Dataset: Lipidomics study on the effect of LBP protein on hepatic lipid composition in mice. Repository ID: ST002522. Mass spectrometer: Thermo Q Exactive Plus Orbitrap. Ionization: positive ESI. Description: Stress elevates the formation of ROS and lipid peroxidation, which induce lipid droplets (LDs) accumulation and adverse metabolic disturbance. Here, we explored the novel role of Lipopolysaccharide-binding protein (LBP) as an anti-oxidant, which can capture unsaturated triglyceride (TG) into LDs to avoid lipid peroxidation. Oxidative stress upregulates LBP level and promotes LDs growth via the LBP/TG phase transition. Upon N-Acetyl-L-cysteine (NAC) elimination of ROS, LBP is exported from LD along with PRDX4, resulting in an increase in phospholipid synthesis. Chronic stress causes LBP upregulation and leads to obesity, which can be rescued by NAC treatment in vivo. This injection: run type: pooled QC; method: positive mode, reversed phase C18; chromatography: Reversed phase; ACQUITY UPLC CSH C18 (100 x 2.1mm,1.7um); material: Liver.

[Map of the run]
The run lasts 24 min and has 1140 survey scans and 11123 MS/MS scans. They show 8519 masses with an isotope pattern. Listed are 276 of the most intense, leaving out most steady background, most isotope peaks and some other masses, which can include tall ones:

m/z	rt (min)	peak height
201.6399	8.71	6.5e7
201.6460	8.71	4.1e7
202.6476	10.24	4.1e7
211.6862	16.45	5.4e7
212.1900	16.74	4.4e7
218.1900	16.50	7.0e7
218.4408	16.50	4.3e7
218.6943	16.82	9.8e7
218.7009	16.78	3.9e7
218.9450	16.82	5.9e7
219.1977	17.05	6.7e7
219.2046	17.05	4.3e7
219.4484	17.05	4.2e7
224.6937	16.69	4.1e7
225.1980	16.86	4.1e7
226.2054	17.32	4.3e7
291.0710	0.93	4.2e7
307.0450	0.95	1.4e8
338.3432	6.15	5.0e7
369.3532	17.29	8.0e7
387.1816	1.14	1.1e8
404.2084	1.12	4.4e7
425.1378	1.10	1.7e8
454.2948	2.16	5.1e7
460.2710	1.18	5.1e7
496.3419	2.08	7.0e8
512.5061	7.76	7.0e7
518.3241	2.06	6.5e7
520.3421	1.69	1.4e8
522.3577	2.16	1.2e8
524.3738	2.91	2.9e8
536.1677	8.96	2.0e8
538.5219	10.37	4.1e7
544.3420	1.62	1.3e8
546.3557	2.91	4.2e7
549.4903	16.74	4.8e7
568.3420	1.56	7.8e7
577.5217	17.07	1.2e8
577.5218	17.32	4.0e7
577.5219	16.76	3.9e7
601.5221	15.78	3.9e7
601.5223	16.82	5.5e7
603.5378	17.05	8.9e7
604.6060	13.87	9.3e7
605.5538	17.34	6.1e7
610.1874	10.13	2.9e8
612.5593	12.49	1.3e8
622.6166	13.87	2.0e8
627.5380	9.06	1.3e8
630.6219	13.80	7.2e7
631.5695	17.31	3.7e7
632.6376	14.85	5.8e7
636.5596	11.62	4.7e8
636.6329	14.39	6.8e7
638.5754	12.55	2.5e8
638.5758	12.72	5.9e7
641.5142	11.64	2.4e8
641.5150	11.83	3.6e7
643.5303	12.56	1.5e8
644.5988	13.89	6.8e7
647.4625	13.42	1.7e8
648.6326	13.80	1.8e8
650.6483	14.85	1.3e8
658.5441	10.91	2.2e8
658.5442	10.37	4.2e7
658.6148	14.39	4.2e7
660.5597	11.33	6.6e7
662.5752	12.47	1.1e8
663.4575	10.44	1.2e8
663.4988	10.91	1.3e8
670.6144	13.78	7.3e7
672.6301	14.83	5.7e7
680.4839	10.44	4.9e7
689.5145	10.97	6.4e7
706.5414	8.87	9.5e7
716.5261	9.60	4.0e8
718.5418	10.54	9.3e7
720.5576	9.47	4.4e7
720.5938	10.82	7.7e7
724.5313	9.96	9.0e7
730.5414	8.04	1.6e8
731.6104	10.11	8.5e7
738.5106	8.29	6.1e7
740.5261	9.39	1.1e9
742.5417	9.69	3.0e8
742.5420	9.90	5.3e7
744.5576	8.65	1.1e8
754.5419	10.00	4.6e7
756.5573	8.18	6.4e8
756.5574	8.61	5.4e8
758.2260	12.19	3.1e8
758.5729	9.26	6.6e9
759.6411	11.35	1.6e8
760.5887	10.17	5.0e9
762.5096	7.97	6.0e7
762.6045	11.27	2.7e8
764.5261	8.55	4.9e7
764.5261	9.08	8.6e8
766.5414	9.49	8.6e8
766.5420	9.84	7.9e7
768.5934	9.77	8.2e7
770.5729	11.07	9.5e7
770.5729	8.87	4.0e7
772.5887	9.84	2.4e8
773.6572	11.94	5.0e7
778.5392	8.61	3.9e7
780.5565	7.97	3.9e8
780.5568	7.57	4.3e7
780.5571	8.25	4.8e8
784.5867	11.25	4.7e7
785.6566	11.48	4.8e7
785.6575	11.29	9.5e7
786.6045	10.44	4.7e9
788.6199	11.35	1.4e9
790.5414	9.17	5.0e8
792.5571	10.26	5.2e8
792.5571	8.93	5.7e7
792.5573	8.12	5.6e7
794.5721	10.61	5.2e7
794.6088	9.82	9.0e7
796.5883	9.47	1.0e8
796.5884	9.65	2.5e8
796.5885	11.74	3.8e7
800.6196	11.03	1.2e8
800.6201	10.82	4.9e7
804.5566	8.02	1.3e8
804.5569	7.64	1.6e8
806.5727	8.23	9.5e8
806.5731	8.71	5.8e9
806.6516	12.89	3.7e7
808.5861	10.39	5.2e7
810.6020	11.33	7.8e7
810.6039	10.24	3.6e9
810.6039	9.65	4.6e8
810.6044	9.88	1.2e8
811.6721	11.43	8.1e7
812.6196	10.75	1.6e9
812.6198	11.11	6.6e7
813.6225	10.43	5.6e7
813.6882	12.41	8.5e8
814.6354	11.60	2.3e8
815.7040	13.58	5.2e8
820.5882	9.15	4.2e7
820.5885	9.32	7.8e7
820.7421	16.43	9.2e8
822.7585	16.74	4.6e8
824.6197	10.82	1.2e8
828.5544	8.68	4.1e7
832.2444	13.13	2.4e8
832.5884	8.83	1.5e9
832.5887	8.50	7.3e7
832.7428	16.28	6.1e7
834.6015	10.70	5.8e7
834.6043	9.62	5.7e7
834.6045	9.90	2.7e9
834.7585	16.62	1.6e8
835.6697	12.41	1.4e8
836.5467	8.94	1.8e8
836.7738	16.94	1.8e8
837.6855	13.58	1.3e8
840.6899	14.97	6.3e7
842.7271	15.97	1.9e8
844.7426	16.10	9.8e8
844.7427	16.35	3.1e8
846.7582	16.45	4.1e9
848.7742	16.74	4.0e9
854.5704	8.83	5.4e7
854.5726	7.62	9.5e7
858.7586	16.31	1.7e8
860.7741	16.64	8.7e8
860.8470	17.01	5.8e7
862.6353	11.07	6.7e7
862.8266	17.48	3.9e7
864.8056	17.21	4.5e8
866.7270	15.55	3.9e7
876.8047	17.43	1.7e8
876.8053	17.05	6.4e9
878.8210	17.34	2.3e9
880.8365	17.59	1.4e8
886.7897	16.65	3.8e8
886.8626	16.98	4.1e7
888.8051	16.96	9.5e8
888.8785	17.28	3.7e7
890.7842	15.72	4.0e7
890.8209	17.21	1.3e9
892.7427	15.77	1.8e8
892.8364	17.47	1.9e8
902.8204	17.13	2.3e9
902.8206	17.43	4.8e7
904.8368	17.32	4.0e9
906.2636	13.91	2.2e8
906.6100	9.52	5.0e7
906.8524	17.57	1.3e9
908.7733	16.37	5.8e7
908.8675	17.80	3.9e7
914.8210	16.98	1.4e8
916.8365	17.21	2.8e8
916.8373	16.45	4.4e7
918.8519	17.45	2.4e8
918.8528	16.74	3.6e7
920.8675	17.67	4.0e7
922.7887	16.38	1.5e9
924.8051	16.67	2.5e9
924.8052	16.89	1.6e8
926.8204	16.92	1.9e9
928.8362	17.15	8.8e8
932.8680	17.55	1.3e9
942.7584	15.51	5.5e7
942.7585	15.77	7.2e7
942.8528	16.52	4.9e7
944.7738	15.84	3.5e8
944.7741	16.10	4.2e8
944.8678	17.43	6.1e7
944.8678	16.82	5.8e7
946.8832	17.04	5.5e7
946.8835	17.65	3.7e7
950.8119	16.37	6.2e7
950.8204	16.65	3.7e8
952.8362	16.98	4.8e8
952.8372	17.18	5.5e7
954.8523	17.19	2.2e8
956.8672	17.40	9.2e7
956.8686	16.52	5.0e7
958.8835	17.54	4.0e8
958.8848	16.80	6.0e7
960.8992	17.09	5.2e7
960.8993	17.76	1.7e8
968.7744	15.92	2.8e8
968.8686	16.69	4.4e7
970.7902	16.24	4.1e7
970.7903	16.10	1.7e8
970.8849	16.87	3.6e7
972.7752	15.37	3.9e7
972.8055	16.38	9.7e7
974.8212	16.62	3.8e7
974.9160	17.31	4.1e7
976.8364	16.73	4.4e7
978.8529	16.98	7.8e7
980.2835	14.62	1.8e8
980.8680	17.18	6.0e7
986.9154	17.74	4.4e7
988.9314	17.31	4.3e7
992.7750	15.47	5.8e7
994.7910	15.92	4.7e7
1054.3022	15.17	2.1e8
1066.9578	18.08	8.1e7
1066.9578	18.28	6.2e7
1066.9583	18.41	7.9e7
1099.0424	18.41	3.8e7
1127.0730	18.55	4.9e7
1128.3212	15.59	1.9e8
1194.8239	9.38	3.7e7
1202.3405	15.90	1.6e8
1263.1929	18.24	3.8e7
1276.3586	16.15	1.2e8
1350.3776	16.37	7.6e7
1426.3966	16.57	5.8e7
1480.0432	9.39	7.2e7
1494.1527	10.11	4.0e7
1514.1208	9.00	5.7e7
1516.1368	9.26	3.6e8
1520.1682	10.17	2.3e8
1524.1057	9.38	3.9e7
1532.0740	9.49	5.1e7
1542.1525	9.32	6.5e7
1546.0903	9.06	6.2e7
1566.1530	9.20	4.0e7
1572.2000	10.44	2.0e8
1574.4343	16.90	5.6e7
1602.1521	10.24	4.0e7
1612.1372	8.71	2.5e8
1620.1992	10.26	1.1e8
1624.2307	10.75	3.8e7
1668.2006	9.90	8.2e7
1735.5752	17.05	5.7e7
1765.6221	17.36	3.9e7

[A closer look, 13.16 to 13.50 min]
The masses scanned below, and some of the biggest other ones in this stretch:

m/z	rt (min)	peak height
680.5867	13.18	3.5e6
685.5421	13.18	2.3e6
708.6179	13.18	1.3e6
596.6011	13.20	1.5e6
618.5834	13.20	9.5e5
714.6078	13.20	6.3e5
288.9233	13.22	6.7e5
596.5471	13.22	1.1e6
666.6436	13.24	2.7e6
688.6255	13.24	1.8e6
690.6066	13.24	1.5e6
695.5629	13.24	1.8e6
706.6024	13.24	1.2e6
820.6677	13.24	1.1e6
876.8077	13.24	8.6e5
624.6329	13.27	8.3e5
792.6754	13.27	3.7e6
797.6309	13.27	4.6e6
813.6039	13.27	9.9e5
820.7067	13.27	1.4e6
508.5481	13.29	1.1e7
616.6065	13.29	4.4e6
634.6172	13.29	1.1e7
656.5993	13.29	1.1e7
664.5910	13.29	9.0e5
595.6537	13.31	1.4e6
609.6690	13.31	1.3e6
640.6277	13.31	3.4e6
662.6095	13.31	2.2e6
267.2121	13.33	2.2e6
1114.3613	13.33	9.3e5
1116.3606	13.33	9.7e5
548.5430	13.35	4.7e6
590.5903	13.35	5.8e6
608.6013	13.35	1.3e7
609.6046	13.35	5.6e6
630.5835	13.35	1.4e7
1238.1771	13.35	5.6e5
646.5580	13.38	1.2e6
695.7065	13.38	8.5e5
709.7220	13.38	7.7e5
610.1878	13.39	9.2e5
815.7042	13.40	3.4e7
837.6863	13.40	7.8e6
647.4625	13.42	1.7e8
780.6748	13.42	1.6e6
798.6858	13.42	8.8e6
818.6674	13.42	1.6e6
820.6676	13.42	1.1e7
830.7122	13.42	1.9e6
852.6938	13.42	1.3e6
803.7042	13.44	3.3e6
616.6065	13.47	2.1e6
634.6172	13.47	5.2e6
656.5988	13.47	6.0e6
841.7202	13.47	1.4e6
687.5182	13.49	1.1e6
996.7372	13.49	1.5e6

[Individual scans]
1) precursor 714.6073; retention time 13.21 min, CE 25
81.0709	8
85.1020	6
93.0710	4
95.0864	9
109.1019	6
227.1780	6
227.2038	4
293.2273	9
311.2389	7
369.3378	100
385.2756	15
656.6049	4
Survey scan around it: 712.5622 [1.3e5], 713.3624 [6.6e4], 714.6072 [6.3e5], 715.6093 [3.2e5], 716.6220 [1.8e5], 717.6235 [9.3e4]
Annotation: [M+NH4]+ of DG 20:0_22:6, C45H76O5 (rule-based lipid annotation).
Peak formulas, by exact mass:
81.0709 C6H9+
85.1020 C6H13+
93.0710 C7H9+
95.0864 C7H11+
109.1019 C8H13+
311.2389 C22H31O+
385.2756 C25H37O3+
656.6049 C43H78NO3+ (loss of C2H2O2)

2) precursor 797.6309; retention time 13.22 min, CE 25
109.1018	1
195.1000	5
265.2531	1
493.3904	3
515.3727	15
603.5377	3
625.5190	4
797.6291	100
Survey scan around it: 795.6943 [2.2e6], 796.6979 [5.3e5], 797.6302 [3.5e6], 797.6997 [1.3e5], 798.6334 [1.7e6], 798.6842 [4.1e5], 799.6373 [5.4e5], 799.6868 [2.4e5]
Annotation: Composition C48H86NaO7+; not identified further.

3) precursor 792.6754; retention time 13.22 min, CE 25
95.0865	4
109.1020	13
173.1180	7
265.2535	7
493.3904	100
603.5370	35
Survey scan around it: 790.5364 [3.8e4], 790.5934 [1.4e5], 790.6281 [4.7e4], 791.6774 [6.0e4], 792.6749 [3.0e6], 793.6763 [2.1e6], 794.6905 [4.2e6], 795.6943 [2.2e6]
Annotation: Appears at about the same time as scan 2, and the two masses fit one molecule, C48H86O7, as [M+Na]+ there and [M+NH4]+ here. So this ion is probably C48H90NO7+.

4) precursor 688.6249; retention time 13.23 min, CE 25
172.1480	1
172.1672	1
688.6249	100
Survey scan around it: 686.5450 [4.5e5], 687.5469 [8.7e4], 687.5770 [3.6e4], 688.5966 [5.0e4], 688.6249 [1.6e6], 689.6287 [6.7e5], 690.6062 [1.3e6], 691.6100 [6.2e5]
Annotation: Tentatively the lipid Cer 42:1;O3 (C42H83NO4, [M+Na]+). This ion alone may not settle the call.

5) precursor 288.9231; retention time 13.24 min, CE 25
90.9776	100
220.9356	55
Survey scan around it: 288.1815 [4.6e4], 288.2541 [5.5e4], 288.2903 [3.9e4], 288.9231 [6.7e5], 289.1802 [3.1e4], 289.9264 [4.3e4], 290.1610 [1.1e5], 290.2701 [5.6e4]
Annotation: Likely inorganic or metal-containing ion.

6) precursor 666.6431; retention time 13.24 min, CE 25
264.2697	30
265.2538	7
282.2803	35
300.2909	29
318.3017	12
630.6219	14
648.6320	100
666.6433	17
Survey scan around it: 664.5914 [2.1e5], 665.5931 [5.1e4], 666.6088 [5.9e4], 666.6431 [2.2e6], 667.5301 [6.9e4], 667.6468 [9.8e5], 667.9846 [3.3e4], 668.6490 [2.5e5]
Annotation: Elutes with scan 4, and together they fit one molecule, C42H83NO4, as [M+Na]+ there and [M+H]+ here. Tentatively the lipid Cer 42:1;O3 (C42H83NO4, [M+H]+).
Peak formulas, by exact mass:
264.2697 C18H34N+
265.2538 C18H33O+
318.3017 C18H40NO3+
630.6219 C42H80NO2+ (loss of 2 H2O)
648.6320 C42H82NO3+ (loss of H2O)
666.6433 C42H84NO4+ (precursor)

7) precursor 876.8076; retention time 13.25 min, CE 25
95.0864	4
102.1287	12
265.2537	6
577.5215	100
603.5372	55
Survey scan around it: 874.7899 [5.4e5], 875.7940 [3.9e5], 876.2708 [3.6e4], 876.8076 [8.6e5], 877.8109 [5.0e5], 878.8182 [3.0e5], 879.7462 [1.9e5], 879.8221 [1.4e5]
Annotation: Composition C55H106NO6+; not identified further.

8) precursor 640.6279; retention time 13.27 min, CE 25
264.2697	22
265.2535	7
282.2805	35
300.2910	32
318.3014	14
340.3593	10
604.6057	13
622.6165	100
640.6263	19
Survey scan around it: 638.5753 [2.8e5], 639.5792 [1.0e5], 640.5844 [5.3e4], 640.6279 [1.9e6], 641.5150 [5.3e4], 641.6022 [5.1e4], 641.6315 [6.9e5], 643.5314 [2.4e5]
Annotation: Likely the lipid Cer 40:0;O3 (C40H81NO4, [M+H]+).
Peak formulas, by exact mass:
264.2697 C18H34N+
282.2805 C18H36NO+
340.3593 C22H46NO+
604.6057 C40H78NO2+ (loss of 2 H2O)
622.6165 C40H80NO3+ (loss of H2O)
640.6263 C40H82NO4+ (precursor)

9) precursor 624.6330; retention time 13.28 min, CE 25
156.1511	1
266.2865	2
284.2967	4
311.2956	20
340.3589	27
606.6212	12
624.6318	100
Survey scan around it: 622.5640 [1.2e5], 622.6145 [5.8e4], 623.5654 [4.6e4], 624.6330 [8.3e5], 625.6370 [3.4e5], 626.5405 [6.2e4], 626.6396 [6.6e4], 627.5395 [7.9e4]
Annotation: C40H82NO3+; most likely C40H81NO3 as [M+H]+. No structure assigned.
Peak formulas, by exact mass:
266.2865 C18H36N+
284.2967 C18H38NO+
340.3589 C22H46NO+
606.6212 C40H80NO2+ (loss of H2O)
624.6318 C40H82NO3+ (precursor)

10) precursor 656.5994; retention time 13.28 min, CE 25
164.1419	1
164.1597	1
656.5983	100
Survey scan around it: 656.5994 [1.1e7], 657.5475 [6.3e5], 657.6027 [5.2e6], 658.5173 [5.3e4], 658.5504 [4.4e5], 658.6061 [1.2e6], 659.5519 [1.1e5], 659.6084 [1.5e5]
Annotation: Likely the lipid Cer 41:2;O2 (C41H79NO3, [M+Na]+). This ion alone may not settle the call.
Peak formulas, by exact mass:
164.1419 C9H19NNa+
656.5983 C41H79NNaO3+ (precursor)

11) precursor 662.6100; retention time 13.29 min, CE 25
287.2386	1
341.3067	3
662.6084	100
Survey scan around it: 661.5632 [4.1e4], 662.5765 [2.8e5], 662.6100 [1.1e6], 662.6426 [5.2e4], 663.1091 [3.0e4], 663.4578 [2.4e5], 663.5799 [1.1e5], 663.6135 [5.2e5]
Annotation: Comes out with scan 8, and together they fit one molecule, C40H81NO4, as [M+H]+ there and [M+Na]+ here. Likely the lipid Cer 40:0;O3 (C40H81NO4, [M+Na]+). This ion alone may not settle the call.
Peak formulas, by exact mass:
287.2386 C20H31O+
341.3067 C21H41O3+
662.6084 C40H81NNaO4+ (precursor)

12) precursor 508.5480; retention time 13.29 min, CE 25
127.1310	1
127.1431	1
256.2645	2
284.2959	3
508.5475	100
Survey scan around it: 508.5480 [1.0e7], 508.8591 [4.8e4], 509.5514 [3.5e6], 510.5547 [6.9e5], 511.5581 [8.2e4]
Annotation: Composition C34H70NO+; not identified further.

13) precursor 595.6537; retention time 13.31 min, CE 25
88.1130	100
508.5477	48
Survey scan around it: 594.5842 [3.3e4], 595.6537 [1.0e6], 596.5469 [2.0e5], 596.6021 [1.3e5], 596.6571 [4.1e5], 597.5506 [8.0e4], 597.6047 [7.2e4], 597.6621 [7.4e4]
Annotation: By mass alone: 88.1130 C5H14N+. Tentative formulas, best first: C39H83N2O+ 0.38.

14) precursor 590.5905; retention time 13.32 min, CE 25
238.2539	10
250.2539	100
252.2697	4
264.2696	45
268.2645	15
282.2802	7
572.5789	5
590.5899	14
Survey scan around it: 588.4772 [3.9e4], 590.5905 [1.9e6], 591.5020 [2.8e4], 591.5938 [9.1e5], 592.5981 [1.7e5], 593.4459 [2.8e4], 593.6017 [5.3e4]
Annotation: Composition C39H76NO2+; not identified further.

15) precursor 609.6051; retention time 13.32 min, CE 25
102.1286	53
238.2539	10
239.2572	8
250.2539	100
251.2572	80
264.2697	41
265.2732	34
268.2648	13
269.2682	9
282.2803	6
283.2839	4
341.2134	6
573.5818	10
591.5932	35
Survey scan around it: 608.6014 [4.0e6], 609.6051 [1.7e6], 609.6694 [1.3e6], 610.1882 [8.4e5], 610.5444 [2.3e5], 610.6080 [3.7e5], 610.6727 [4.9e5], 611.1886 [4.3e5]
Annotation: Composition C39H78NO3+; not identified further. What was isolated is the M+1 isotope of that ion.

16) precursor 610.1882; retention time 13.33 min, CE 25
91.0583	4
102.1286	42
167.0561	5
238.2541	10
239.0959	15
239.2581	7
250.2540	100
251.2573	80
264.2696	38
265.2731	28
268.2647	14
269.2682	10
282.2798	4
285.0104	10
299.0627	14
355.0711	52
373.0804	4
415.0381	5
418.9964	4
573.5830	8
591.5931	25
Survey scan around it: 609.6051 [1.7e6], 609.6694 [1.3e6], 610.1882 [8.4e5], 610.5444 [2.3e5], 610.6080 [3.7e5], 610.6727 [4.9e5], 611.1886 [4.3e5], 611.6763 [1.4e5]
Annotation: Likely siloxane background ion. This scan alone may not settle the call. The spectrum may be mixed.

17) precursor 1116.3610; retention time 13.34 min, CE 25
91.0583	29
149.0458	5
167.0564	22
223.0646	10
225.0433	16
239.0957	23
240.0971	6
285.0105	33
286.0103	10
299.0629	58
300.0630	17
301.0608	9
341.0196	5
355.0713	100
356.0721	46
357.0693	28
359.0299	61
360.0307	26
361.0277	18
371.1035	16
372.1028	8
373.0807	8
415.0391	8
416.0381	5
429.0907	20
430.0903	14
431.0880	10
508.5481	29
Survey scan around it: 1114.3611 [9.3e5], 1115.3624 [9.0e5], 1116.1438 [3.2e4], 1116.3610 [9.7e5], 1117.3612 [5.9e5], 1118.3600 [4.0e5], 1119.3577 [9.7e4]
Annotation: Likely siloxane background ion.

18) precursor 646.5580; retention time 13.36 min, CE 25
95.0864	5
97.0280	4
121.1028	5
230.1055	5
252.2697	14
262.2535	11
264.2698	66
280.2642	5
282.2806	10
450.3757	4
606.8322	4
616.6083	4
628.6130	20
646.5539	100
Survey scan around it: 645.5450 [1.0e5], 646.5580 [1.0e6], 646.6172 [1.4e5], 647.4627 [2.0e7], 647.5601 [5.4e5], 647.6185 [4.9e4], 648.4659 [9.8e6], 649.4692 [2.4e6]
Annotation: By mass alone: 121.1028 C9H13+, 95.0864 C7H11+.

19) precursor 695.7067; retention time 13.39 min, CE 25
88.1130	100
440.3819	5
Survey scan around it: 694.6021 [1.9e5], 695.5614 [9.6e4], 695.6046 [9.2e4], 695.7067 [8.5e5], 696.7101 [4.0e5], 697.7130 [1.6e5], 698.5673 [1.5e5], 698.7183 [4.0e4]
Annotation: Tentatively the lipid Cer 44:1;O2 (C44H87NO3, [M+NH4]+). This scan alone may not settle the call.
Peak formulas, by exact mass:
88.1130 C5H14N+

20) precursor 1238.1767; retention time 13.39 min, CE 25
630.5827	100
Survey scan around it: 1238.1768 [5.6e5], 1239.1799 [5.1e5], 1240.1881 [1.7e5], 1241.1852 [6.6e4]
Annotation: Composition C78H154N2NaO6+; not identified further. This ion alone may not settle the call. Much of the strong signal is not assigned to this ion.

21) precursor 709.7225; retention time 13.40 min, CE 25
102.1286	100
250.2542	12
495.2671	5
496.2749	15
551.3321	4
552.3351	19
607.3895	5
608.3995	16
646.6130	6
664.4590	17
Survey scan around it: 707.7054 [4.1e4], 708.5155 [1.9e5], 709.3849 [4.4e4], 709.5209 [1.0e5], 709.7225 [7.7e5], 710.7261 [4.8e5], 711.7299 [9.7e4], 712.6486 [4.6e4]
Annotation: By mass alone: 102.1286 C6H16N+. Tentative formulas, best first: C45H93N2O3+ 0.09.

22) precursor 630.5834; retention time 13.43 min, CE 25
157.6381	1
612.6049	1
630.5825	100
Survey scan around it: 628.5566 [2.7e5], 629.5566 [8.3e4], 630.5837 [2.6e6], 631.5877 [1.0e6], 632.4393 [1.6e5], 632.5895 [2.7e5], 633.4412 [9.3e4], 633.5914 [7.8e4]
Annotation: Composition C39H77NNaO3+; not identified further. This ion alone may not settle the call.

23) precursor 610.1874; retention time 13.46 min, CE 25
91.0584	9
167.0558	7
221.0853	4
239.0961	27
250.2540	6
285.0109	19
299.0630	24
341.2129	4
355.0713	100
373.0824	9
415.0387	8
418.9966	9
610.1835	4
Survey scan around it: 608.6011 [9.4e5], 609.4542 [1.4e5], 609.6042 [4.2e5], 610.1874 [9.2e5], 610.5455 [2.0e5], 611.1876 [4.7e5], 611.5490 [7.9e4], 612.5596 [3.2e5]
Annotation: Likely siloxane background ion.

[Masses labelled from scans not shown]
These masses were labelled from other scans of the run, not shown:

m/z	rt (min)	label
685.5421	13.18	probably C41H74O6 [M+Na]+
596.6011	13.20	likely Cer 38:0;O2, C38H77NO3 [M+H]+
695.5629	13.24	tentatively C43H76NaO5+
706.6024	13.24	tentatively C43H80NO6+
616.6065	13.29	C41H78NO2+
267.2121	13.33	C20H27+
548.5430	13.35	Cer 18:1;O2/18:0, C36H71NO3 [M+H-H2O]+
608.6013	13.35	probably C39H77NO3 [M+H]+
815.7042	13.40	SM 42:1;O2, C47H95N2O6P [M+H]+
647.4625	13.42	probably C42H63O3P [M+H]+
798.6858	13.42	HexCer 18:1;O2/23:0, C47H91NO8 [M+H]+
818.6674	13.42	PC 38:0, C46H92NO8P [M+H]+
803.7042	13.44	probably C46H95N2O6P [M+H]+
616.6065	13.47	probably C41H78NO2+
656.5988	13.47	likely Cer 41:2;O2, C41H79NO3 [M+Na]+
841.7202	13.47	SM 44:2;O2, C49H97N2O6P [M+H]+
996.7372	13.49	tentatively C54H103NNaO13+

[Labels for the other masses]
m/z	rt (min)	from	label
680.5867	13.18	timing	probably [M+NH4]+ of the molecule that gives 685.5421 (C41H74O6)
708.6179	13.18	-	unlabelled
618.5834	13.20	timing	probably [M+Na]+ of the molecule that gives 596.6011 (likely Cer 38:0;O2)
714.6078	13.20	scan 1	DG 20:0_22:6, C45H76O5 [M+NH4]+
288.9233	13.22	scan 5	probably an inorganic or metal-containing ion
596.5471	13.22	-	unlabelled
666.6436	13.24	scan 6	tentatively Cer 42:1;O3, C42H83NO4 [M+H]+
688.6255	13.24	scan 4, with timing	probably [M+Na]+ of the molecule that gives 666.6436 (tentatively Cer 42:1;O3)
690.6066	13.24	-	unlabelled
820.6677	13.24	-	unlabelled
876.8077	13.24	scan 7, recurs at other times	probably C55H106NO6+ (perhaps background, or a peak's tail)
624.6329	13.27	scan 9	probably C40H81NO3 [M+H]+
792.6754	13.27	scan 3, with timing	probably [M+NH4]+ of the molecule that gives 797.6309 (C48H86O7)
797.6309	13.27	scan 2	probably C48H86NaO7+, which with 792.6754 and 813.6039 fits [M+Na]+ of C48H86O7
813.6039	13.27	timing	probably [M+K]+ of the molecule that gives 797.6309 (C48H86O7)
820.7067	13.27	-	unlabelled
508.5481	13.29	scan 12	probably C34H70NO+
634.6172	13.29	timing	probably [M+H]+ of the molecule that gives 656.5993 (likely Cer 41:2;O2)
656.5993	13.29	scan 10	likely Cer 41:2;O2, C41H79NO3 [M+Na]+
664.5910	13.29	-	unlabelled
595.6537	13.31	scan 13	unlabelled
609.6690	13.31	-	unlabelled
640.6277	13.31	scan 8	likely Cer 40:0;O3, C40H81NO4 [M+H]+
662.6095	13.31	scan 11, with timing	probably [M+Na]+ of the molecule that gives 640.6277 (likely Cer 40:0;O3)
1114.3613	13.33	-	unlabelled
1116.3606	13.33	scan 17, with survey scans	probably an isotope peak of 1114.3613
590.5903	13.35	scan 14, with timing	probably [M+H-H2O]+ of the molecule that gives 608.6013 (C39H77NO3)
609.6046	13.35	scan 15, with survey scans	probably an isotope peak of 608.6013
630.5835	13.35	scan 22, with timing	probably [M+Na]+ of the molecule that gives 608.6013 (C39H77NO3)
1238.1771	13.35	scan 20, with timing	probably [2M+Na]+ of the molecule that gives 608.6013 (C39H77NO3)
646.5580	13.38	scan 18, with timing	probably [M+K]+ of the molecule that gives 608.6013 (C39H77NO3)
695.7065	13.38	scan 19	tentatively Cer 44:1;O2, C44H87NO3 [M+NH4]+
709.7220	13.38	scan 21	unlabelled
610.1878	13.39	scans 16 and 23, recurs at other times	probably a siloxane background ion (perhaps background, or a peak's tail)
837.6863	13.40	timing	probably [M+Na]+ of the molecule that gives 815.7042 (SM 42:1;O2)
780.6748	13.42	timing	probably [M+H-H2O]+ of the molecule that gives 798.6858 (HexCer 18:1;O2/23:0)
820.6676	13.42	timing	probably [M+Na]+ of the molecule that gives 798.6858 (HexCer 18:1;O2/23:0)
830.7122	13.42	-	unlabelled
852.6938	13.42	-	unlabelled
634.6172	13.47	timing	probably [M+H]+ of the molecule that gives 656.5988 (likely Cer 41:2;O2)
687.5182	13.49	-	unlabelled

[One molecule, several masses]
- At 13.18 min, 2 masses probably come from one molecule, C41H74O6: 685.5421 [M+Na]+ and 680.5867 [M+NH4]+.
- At 13.20 min, 2 masses probably come from one molecule, likely Cer 38:0;O2 (C38H77NO3): 596.6011 [M+H]+ and 618.5834 [M+Na]+.
- At 13.24 min, 2 masses probably come from one molecule, tentatively Cer 42:1;O3 (C42H83NO4): 666.6436 [M+H]+ and 688.6255 [M+Na]+.
- At 13.27 min, 3 masses probably come from one molecule, C48H86O7: 797.6309 [M+Na]+, 792.6754 [M+NH4]+ and 813.6039 [M+K]+.
- At 13.29 min, 2 masses probably come from one molecule, likely Cer 41:2;O2 (C41H79NO3): 656.5993 [M+Na]+ and 634.6172 [M+H]+.
- At 13.31 min, 2 masses probably come from one molecule, likely Cer 40:0;O3 (C40H81NO4): 640.6277 [M+H]+ and 662.6095 [M+Na]+.
- At 13.35 min, 5 masses probably come from one molecule, C39H77NO3: 608.6013 [M+H]+, 630.5835 [M+Na]+, 646.5580 [M+K]+, 590.5903 [M+H-H2O]+ and 1238.1771 [2M+Na]+.
- At 13.40 min, 2 masses probably come from one molecule, SM 42:1;O2 (C47H95N2O6P): 815.7042 [M+H]+ and 837.6863 [M+Na]+.
- At 13.42 min, 3 masses probably come from one molecule, HexCer 18:1;O2/23:0 (C47H91NO8): 798.6858 [M+H]+, 820.6676 [M+Na]+ and 780.6748 [M+H-H2O]+.
- At 13.47 min, 2 masses probably come from one molecule, likely Cer 41:2;O2 (C41H79NO3): 656.5988 [M+Na]+ and 634.6172 [M+H]+.